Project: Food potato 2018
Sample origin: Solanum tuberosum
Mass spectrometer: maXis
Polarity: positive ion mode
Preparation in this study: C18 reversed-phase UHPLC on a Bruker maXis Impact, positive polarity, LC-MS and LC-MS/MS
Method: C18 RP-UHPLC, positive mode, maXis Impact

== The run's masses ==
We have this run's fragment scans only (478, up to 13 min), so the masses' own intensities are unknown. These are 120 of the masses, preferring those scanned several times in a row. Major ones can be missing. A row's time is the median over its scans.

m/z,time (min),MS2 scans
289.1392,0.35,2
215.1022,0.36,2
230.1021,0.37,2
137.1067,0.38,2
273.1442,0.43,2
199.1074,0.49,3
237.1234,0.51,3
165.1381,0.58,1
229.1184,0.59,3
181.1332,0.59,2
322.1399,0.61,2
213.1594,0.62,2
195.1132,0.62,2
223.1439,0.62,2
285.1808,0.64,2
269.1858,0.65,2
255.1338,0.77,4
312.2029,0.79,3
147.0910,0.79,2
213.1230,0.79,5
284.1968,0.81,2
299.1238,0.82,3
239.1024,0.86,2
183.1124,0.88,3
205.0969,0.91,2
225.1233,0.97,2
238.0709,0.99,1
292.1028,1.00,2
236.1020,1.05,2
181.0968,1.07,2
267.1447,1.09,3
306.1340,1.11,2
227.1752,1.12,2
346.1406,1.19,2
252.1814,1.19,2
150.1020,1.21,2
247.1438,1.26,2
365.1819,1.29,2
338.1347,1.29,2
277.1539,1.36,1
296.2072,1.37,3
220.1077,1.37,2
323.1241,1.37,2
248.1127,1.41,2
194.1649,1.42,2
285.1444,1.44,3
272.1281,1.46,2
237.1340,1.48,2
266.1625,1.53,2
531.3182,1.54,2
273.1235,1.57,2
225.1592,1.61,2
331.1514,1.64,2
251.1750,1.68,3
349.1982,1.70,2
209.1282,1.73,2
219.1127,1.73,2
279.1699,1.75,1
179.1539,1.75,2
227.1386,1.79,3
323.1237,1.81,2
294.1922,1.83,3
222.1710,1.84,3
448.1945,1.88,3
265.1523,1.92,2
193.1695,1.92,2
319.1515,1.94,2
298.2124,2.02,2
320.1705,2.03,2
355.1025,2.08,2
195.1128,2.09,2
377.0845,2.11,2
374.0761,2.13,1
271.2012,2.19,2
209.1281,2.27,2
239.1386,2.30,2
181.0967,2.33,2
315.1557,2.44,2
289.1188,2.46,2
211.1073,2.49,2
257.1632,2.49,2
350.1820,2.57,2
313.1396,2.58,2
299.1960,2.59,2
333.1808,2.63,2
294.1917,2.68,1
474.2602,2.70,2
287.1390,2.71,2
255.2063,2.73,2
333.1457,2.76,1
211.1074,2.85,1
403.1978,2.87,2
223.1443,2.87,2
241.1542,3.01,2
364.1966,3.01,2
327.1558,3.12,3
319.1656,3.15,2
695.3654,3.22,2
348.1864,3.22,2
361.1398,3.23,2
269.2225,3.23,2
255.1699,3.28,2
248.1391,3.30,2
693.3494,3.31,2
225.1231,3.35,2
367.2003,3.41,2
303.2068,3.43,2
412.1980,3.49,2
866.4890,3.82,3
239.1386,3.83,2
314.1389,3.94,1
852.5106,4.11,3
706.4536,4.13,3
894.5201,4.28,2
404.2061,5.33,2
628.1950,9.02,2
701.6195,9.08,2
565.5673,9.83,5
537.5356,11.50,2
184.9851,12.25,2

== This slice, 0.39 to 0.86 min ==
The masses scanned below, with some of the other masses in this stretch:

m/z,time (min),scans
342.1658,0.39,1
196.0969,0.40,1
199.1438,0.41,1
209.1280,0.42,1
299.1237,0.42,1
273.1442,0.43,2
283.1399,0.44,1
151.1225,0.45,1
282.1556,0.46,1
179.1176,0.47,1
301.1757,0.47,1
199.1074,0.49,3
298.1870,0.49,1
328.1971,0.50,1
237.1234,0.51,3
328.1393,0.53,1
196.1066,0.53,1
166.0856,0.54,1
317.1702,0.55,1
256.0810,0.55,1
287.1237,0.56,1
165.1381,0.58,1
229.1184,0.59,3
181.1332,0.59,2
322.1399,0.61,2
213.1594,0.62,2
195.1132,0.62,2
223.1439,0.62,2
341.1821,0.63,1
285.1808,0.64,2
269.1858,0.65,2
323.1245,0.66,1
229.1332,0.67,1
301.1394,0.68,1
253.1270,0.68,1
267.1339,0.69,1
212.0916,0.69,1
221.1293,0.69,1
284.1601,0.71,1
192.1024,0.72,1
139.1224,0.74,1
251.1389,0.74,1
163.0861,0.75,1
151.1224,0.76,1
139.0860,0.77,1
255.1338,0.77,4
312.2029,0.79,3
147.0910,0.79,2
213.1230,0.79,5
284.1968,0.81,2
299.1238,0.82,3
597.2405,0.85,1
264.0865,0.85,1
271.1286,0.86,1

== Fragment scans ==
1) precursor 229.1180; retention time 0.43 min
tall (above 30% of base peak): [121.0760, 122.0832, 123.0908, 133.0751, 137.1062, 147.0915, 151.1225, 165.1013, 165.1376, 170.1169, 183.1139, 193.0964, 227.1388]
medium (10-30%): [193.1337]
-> C10H17N2O4+; most likely C10H16N2O4 as [M+H]+. No structure assigned. Estimated probability 0.96. Likely class: Diazines.
Ranked candidates for C10H16N2O4 [M+H]+: 1-(5,6-dimethylpyrazin-2-yl)butane-1,2,3,4-tetrol, Cc1ncc(C(O)C(O)C(O)CO)nc1C, p=11% | 1-(5-ethylpyrazin-2-yl)butane-1,2,3,4-tetrol, CCc1cnc(C(O)C(O)C(O)CO)cn1, p=5% | other, p=84%
Fragment ions: 193.0964 = C10H13N2O2+ | 183.1139 = C9H15N2O2+ | 170.1169 = C9H16NO2+ | 165.1013 = C9H13N2O+ | 151.1225 = C9H15N2+ | 137.1062 = C8H13N2+ | 133.0751 = C8H9N2+ | 123.0908 = C7H11N2+ | 121.0760 = C7H9N2+

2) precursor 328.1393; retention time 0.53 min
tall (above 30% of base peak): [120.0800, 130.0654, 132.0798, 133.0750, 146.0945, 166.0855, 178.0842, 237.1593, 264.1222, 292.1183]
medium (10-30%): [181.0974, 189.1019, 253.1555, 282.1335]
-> C15H22NO7+; most likely C15H21NO7 as [M+H]+. No structure assigned. A better scan would help confirm this. Estimated probability 0.84.
Fragment ions: 292.1183 = C15H18NO5+ | 282.1335 = C14H20NO5+ | 264.1222 = C14H18NO4+ | 178.0842 = C10H12NO2+ | 166.0855 = C9H12NO2+ | 146.0945 = C10H12N+ | 132.0798 = C9H10N+ | 130.0654 = C9H8N+ | 120.0800 = C8H10N+

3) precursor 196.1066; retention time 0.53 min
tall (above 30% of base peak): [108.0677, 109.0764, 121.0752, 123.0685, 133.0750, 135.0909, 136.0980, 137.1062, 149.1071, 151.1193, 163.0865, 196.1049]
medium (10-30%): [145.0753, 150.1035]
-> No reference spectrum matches. Tentative formulas, best first: C9H14N3O2+, score 0.85. Top candidate: [M+H]+ of C9H13N3O2. Assuming C9H14N3O2+: assigned product ions: 150.1035 C8H12N3+, 137.1062 C8H13N2+, 133.0750 C8H9N2+, 121.0752 C7H9N2+, 109.0764 C6H9N2+. Mass differences fit C2H5NO2 to 121.0752.

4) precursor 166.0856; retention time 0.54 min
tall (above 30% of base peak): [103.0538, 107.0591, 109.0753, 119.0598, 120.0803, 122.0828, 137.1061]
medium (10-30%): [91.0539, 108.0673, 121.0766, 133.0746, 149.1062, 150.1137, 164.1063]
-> C9H12NO2+; most likely C9H11NO2 as [M+H]+. No structure assigned. Some main peaks are unassigned, so the spectrum may be mixed.

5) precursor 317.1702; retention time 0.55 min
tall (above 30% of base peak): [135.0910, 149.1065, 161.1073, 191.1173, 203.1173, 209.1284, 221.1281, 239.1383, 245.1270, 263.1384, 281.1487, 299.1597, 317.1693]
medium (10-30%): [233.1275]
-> C14H25N2O6+; most likely C14H24N2O6 as [M+H]+. No structure assigned. Estimated probability 0.97. Likely class: Diazines.
Ranked candidates for C14H24N2O6 [M+H]+: CC(c1cnc(C(C)C(O)C(O)CO)cn1)C(O)C(O)CO, p=18% | other, p=82%
Fragment ions: 317.1693 = C14H25N2O6+ precursor | 299.1597 = C14H23N2O5+ | 281.1487 = C14H21N2O4+ | 263.1384 = C14H19N2O3+ | 245.1270 = C14H17N2O2+ | 239.1383 = C12H19N2O3+ | 233.1275 = C13H17N2O2+ | 221.1281 = C12H17N2O2+ | 209.1284 = C11H17N2O2+ | 203.1173 = C12H15N2O+ | 191.1173 = C11H15N2O+ | 161.1073 = C10H13N2+

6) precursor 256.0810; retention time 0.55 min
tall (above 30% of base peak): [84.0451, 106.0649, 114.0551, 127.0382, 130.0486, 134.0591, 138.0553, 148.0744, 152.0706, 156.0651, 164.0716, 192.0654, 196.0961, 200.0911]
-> Tentative composition C11H14NO6+. Estimated probability 0.83.
Fragment ions: 200.0911 = C9H14NO4+ | 192.0654 = C10H10NO3+ | 164.0716 = C9H10NO2+ | 156.0651 = C7H10NO3+ | 152.0706 = C8H10NO2+ | 148.0744 = C9H10NO+ | 138.0553 = C7H8NO2+ | 134.0591 = C8H8NO+ | 130.0486 = C5H8NO3+ | 127.0382 = C6H7O3+ | 114.0551 = C5H8NO2+ | 106.0649 = C7H8N+ | 84.0451 = C4H6NO+

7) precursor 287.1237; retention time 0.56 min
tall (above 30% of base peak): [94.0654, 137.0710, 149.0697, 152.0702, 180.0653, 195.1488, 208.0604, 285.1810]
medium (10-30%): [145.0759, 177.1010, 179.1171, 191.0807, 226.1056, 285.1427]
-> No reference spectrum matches. No confident formula. Small ions: 94.0654 C6H8N+.

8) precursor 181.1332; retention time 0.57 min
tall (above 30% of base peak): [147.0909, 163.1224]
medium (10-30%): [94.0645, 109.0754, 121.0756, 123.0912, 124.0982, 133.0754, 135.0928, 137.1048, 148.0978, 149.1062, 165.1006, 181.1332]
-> Ion formula C10H17N2O+; adduct and structure open. Estimated probability 1.00.
Fragment ions: 181.1332 = C10H17N2O+ precursor | 165.1006 = C9H13N2O+ | 163.1224 = C10H15N2+ | 133.0754 = C8H9N2+ | 123.0912 = C7H11N2+ | 121.0756 = C7H9N2+ | 109.0754 = C6H9N2+ | 94.0645 = C6H8N+

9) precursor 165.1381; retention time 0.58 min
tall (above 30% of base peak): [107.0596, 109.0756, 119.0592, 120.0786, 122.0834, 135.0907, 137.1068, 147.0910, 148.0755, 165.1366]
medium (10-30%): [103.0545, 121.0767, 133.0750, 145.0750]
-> C10H17N2+; most likely C10H16N2 as [M+H]+. No structure assigned. Estimated probability 0.84.
Fragment ions: 165.1366 = C10H17N2+ precursor | 137.1068 = C8H13N2+ | 121.0767 = C7H9N2+ | 109.0756 = C6H9N2+ | 107.0596 = C6H7N2+

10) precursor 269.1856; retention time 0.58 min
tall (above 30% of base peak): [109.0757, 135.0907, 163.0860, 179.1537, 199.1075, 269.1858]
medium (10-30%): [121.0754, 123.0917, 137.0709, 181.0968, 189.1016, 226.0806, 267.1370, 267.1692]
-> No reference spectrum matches. Tentative formulas, best first: C14H25N2O3+, score 0.14. Small ions: 123.0917 C7H11N2+.

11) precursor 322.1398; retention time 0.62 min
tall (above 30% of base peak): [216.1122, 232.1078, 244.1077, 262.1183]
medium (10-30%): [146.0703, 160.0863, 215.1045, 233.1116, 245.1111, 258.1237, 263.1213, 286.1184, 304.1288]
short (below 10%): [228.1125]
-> C15H20N3O5+; most likely C15H19N3O5 as [M+H]+. No structure assigned. Estimated probability 0.98.
Fragment ions: 304.1288 = C15H18N3O4+ | 286.1184 = C15H16N3O3+ | 262.1183 = C13H16N3O3+ | 258.1237 = C14H16N3O2+ | 244.1077 = C13H14N3O2+ | 232.1078 = C12H14N3O2+ | 228.1125 = C13H14N3O+ | 216.1122 = C12H14N3O+ | 160.0863 = C9H10N3+ | 146.0703 = C8H8N3+

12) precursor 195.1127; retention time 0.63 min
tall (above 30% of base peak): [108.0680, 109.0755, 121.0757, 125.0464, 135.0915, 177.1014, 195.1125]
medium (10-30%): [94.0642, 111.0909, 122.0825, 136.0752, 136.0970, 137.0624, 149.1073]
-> C10H15N2O2+; most likely C10H14N2O2 as [M+H]+. No structure assigned. Estimated probability 0.98. Likely class: Carboxylic acids and derivatives.
Fragment ions: 195.1125 = C10H15N2O2+ precursor | 177.1014 = C10H13N2O+ | 136.0752 = C8H10NO+ | 121.0757 = C7H9N2+ | 111.0909 = C6H11N2+ | 109.0755 = C6H9N2+ | 94.0642 = C6H8N+

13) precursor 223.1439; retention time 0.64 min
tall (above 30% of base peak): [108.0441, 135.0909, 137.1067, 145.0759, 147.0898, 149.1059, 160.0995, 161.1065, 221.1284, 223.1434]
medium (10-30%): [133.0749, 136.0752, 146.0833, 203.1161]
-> Ion formula C12H19N2O2+; adduct and structure open. A better scan would help confirm this. Estimated probability 0.98.
Fragment ions: 223.1434 = C12H19N2O2+ precursor | 161.1065 = C10H13N2+ | 145.0759 = C9H9N2+ | 137.1067 = C8H13N2+ | 136.0752 = C8H10NO+ | 133.0749 = C8H9N2+ | 108.0441 = C6H6NO+

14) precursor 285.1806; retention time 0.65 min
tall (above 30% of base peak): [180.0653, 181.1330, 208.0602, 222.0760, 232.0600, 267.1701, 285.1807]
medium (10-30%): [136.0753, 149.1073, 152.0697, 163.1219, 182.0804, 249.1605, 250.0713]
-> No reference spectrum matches. No confident formula. Mass differences fit H2O to 267.1701, 2 H2O to 249.1605.

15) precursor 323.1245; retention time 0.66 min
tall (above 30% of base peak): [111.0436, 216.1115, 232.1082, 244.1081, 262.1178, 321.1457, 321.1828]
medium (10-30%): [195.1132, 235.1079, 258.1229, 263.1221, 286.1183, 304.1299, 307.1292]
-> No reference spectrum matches. No confident formula.

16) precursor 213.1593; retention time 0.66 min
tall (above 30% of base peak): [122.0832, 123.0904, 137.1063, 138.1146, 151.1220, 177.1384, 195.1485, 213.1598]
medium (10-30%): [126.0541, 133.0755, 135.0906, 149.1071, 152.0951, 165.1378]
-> Ion formula C11H21N2O2+; adduct and structure open. Estimated probability 0.99. Likely class: Azoles.
Fragment ions: 213.1598 = C11H21N2O2+ precursor | 195.1485 = C11H19N2O+ | 177.1384 = C11H17N2+ | 165.1378 = C10H17N2+ | 151.1220 = C9H15N2+ | 137.1063 = C8H13N2+ | 133.0755 = C8H9N2+ | 126.0541 = C6H8NO2+ | 123.0904 = C7H11N2+

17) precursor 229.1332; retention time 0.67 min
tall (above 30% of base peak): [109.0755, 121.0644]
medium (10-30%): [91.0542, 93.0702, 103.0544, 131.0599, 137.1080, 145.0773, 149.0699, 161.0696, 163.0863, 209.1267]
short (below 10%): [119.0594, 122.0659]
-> C14H17N2O+; most likely C14H16N2O as [M+H]+. No structure assigned. Estimated probability 0.91.
Fragment ions: 163.0863 = C9H11N2O+ | 161.0696 = C9H9N2O+ | 149.0699 = C8H9N2O+ | 137.1080 = C8H13N2+ | 131.0599 = C8H7N2+ | 121.0644 = C8H9O+ | 119.0594 = C7H7N2+ | 109.0755 = C6H9N2+ | 103.0544 = C8H7+ | 93.0702 = C7H9+ | 91.0542 = C7H7+

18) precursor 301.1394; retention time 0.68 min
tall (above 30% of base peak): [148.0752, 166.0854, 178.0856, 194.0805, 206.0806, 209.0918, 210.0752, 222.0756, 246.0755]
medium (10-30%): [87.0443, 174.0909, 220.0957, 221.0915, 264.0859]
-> Tentative composition C13H21N2O6+. A better scan would help confirm this. Estimated probability 0.81.
Fragment ions: 222.0756 = C11H12NO4+ | 221.0915 = C11H13N2O3+ | 220.0957 = C12H14NO3+ | 210.0752 = C10H12NO4+ | 209.0918 = C10H13N2O3+ | 206.0806 = C11H12NO3+ | 194.0805 = C10H12NO3+ | 178.0856 = C10H12NO2+ | 174.0909 = C11H12NO+ | 166.0854 = C9H12NO2+ | 148.0752 = C9H10NO+ | 87.0443 = C4H7O2+

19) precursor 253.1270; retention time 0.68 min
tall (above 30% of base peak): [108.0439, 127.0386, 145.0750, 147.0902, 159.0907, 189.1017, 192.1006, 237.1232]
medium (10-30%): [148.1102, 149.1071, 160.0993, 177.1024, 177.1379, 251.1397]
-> Tentative composition C11H17N4O3+. A better scan would help confirm this. Estimated probability 0.77.
Fragment ions: 177.1024 = C10H13N2O+ | 159.0907 = C10H11N2+ | 148.1102 = C10H14N+ | 145.0750 = C9H9N2+ | 127.0386 = C6H7O3+ | 108.0439 = C6H6NO+

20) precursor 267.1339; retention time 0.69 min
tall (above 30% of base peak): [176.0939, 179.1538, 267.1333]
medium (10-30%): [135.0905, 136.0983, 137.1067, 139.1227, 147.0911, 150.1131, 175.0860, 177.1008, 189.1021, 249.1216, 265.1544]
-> [M+H]+ of C13H18N2O4; best candidate, uncertain: gamma-glutamyltyramine, NC(CCC(=O)NCCc1ccc(O)cc1)C(=O)O. Estimated probability 0.59. Likely class: Carboxylic acids and derivatives. A better scan would help confirm this.
Ranked candidates for C13H18N2O4 [M+H]+: gamma-glutamyltyramine, NC(CCC(=O)NCCc1ccc(O)cc1)C(=O)O, p=59% | NC(=O)CCC(NCCc1ccc(O)cc1)C(=O)O, p=4% | other, p=37%
Fragment ions: 267.1333 = C13H19N2O4+ precursor | 249.1216 = C13H17N2O3+ | 189.1021 = C11H13N2O+ | 179.1538 = C11H19N2+ | 177.1008 = C10H13N2O+ | 175.0860 = C10H11N2O+ | 139.1227 = C8H15N2+ | 137.1067 = C8H13N2+

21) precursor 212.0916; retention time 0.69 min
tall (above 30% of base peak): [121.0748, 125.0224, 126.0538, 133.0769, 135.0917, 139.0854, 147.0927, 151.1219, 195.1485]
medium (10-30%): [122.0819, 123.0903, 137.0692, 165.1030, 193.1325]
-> Tentative composition C10H14NO4+. A better scan would help confirm this. Some main peaks are unassigned, so the spectrum may be mixed.

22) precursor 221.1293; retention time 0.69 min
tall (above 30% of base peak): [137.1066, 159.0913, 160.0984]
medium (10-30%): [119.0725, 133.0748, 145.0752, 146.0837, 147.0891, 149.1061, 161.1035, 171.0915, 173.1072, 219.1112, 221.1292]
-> C12H17N2O2+; most likely C12H16N2O2 as [M+H]+. No structure assigned. Estimated probability 0.91.
Fragment ions: 221.1292 = C12H17N2O2+ precursor | 173.1072 = C11H13N2+ | 171.0915 = C11H11N2+ | 159.0913 = C10H11N2+ | 145.0752 = C9H9N2+ | 137.1066 = C8H13N2+ | 133.0748 = C8H9N2+

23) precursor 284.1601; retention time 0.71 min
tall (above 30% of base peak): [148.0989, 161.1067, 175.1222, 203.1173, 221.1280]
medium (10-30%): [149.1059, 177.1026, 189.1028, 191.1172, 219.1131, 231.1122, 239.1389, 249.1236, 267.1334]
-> Comes out with scan 20, and together they fit one molecule, C13H18N2O4, as [M+H]+ there and [M+NH4]+ here. The ion is then C13H22N3O4+.
Fragment ions: 267.1334 = C13H19N2O4+ | 249.1236 = C13H17N2O3+ | 239.1389 = C12H19N2O3+ | 231.1122 = C13H15N2O2+ | 221.1280 = C12H17N2O2+ | 219.1131 = C12H15N2O2+ | 203.1173 = C12H15N2O+ | 191.1172 = C11H15N2O+ | 189.1028 = C11H13N2O+ | 177.1026 = C10H13N2O+ | 175.1222 = C11H15N2+ | 161.1067 = C10H13N2+

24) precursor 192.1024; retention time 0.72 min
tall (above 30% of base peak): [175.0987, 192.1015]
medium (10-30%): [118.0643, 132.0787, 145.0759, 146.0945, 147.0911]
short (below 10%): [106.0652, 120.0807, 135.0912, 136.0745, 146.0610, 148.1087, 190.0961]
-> Ion formula C11H14NO2+; adduct and structure open. Estimated probability 0.98.
Fragment ions: 192.1015 = C11H14NO2+ precursor | 146.0945 = C10H12N+ | 146.0610 = C9H8NO+ | 136.0745 = C8H10NO+ | 120.0807 = C8H10N+ | 118.0643 = C8H8N+ | 106.0652 = C7H8N+

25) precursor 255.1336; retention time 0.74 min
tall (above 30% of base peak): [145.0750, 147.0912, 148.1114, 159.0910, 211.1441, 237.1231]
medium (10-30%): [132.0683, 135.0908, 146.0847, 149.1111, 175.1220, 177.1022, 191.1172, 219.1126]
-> C12H19N2O4+; most likely C12H18N2O4 as [M+H]+. No structure assigned. Estimated probability 0.78.
Fragment ions: 237.1231 = C12H17N2O3+ | 219.1126 = C12H15N2O2+ | 211.1441 = C11H19N2O2+ | 191.1172 = C11H15N2O+ | 177.1022 = C10H13N2O+ | 175.1220 = C11H15N2+ | 159.0910 = C10H11N2+ | 148.1114 = C10H14N+ | 145.0750 = C9H9N2+

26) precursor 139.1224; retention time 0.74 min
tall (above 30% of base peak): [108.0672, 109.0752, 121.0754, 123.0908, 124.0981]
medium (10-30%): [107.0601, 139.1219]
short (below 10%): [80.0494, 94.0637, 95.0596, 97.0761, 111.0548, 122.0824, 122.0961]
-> Ion formula C8H15N2+; adduct and structure open. Estimated probability 0.91.
Fragment ions: 139.1219 = C8H15N2+ precursor | 123.0908 = C7H11N2+ | 122.0961 = C8H12N+ | 109.0752 = C6H9N2+ | 97.0761 = C5H9N2+

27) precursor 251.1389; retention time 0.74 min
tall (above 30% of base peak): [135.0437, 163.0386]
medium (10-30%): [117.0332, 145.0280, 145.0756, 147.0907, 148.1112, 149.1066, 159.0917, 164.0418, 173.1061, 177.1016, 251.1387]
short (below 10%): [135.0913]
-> [M+H]+ of C13H18N2O3; probably Caffeoyl putrescin, NCCCCNC(=O)C=Cc1ccc(O)c(O)c1 or a near isomer. Estimated probability 0.76. Likely class: Cinnamic acids and derivatives.
Ranked candidates for C13H18N2O3 [M+H]+: Caffeoyl putrescin, NCCCCNC(=O)C=Cc1ccc(O)c(O)c1, p=14% | other, p=86%
Fragment ions: 251.1387 = C13H19N2O3+ precursor | 177.1016 = C10H13N2O+ | 173.1061 = C11H13N2+ | 163.0386 = C9H7O3+ | 159.0917 = C10H11N2+ | 148.1112 = C10H14N+ | 145.0756 = C9H9N2+ | 135.0437 = C8H7O2+ | 117.0332 = C8H5O+

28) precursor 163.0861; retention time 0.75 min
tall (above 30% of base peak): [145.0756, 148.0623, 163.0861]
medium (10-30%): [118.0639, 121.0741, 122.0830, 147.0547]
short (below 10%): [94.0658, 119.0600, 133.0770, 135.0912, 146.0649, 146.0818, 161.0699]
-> Ion formula C9H11N2O+; adduct and structure open. Estimated probability 1.00.
Fragment ions: 163.0861 = C9H11N2O+ precursor | 147.0547 = C8H7N2O+ | 145.0756 = C9H9N2+ | 133.0770 = C8H9N2+ | 121.0741 = C7H9N2+ | 119.0600 = C7H7N2+ | 118.0639 = C8H8N+ | 94.0658 = C6H8N+

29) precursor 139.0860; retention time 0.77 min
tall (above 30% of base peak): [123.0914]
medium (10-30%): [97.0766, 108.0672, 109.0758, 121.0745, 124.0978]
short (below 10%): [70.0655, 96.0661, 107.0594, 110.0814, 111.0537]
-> Tentative composition C7H11N2O+.

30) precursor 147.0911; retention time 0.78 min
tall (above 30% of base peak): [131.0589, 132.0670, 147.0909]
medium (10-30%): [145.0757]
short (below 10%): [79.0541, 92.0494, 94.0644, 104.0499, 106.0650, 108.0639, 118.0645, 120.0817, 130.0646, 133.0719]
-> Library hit: Dimethylbenzimidazole; C9H10N2; [M+H]+; Cc1cc2nc[nH]c2cc1C.
Fragment ions: 131.0589 = C8H7N2+ | 130.0646 = C9H8N+ | 120.0817 = C8H10N+ | 118.0645 = C8H8N+ | 106.0650 = C7H8N+ | 104.0499 = C7H6N+

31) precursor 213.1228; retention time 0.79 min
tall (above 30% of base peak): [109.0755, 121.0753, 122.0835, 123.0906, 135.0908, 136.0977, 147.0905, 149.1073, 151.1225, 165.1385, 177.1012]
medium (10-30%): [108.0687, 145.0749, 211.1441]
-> C10H17N2O3+; most likely C10H16N2O3 as [M+H]+. No structure assigned. Estimated probability 0.98.
Fragment ions: 177.1012 = C10H13N2O+ | 151.1225 = C9H15N2+ | 145.0749 = C9H9N2+ | 136.0977 = C5H14NO3+ | 123.0906 = C7H11N2+ | 121.0753 = C7H9N2+ | 109.0755 = C6H9N2+

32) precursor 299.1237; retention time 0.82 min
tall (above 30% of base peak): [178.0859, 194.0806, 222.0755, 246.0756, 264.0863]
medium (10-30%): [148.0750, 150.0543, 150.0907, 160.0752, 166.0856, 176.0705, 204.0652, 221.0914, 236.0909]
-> Tentative composition C13H19N2O6+. Estimated probability 0.81.
Fragment ions: 264.0863 = C13H14NO5+ | 246.0756 = C13H12NO4+ | 236.0909 = C12H14NO4+ | 222.0755 = C11H12NO4+ | 221.0914 = C11H13N2O3+ | 204.0652 = C11H10NO3+ | 194.0806 = C10H12NO3+ | 178.0859 = C10H12NO2+ | 176.0705 = C10H10NO2+ | 166.0856 = C9H12NO2+ | 160.0752 = C10H10NO+ | 150.0907 = C9H12NO+ | 150.0543 = C8H8NO2+ | 148.0750 = C9H10NO+

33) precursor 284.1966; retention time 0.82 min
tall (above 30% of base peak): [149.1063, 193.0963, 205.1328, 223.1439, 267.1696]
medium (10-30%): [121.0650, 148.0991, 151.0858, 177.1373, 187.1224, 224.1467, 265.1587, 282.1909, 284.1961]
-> Tentative composition C14H26N3O3+. Estimated probability 0.77.
Fragment ions: 267.1696 = C14H23N2O3+ | 223.1439 = C12H19N2O2+ | 205.1328 = C12H17N2O+ | 187.1224 = C12H15N2+ | 177.1373 = C11H17N2+ | 151.0858 = C8H11N2O+ | 121.0650 = C8H9O+

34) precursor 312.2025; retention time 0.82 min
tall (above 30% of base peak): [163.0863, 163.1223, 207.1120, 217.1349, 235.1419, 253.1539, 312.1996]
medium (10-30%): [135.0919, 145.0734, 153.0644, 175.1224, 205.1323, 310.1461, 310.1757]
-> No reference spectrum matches. No confident formula.

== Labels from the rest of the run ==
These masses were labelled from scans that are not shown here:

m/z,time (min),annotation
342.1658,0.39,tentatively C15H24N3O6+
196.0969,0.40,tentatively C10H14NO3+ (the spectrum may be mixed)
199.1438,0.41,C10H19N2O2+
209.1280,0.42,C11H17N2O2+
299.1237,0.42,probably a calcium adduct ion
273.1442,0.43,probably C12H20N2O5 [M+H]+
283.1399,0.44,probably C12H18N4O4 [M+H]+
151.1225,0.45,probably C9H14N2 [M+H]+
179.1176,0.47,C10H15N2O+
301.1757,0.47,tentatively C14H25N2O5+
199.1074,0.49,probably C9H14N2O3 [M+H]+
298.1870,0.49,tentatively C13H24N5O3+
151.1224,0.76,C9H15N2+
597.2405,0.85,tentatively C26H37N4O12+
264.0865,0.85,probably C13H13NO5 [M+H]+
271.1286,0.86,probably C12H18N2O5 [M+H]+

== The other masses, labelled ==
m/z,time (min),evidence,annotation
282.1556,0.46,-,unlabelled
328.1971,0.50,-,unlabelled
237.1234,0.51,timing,probably [M+H-2H2O]+ of the molecule that gives 273.1442 (C12H20N2O5)
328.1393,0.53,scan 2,probably C15H21NO7 [M+H]+
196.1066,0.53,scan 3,unlabelled
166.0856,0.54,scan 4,probably C9H11NO2 [M+H]+ (the spectrum may be mixed)
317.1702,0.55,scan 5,probably C14H24N2O6 [M+H]+
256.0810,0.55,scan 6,tentatively C11H14NO6+
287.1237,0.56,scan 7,unlabelled
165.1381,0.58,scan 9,probably C10H16N2 [M+H]+
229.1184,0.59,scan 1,probably C10H16N2O4 [M+H]+
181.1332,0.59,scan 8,C10H17N2O+
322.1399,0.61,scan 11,probably C15H19N3O5 [M+H]+
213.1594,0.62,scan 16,C11H21N2O2+
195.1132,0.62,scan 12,probably C10H14N2O2 [M+H]+
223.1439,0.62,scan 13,probably C12H19N2O2+
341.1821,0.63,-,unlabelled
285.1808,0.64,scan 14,unlabelled
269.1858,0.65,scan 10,unlabelled
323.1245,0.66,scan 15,unlabelled
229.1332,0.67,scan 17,probably C14H16N2O [M+H]+
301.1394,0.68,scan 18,tentatively C13H21N2O6+
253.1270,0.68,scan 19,tentatively C11H17N4O3+
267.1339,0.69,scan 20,"tentatively gamma-glutamyltyramine, C13H18N2O4 [M+H]+"
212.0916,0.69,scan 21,tentatively C10H14NO4+ (the spectrum may be mixed)
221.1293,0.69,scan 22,probably C12H16N2O2 [M+H]+
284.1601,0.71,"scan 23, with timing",probably [M+NH4]+ of the molecule that gives 267.1339 (tentatively gamma-glutamyltyramine)
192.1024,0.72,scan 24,C11H14NO2+
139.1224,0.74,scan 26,C8H15N2+
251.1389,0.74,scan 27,"likely Caffeoyl putrescin or an isomer, C13H18N2O3 [M+H]+"
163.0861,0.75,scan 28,C9H11N2O+
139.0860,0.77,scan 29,tentatively C7H11N2O+
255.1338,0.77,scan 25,probably C12H18N2O4 [M+H]+
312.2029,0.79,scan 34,unlabelled
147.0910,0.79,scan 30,"putatively Dimethylbenzimidazole, C9H10N2 [M+H]+"
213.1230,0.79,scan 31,probably C10H16N2O3 [M+H]+
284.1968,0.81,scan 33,tentatively C14H26N3O3+
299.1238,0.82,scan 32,tentatively C13H19N2O6+

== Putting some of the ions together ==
- At 0.43 min, 2 masses probably come from one molecule, C12H20N2O5: 273.1442 [M+H]+ and 237.1234 [M+H-2H2O]+.
- At 0.69 min, 2 masses probably come from one molecule, tentatively gamma-glutamyltyramine (C13H18N2O4): 267.1339 [M+H]+ and 284.1601 [M+NH4]+.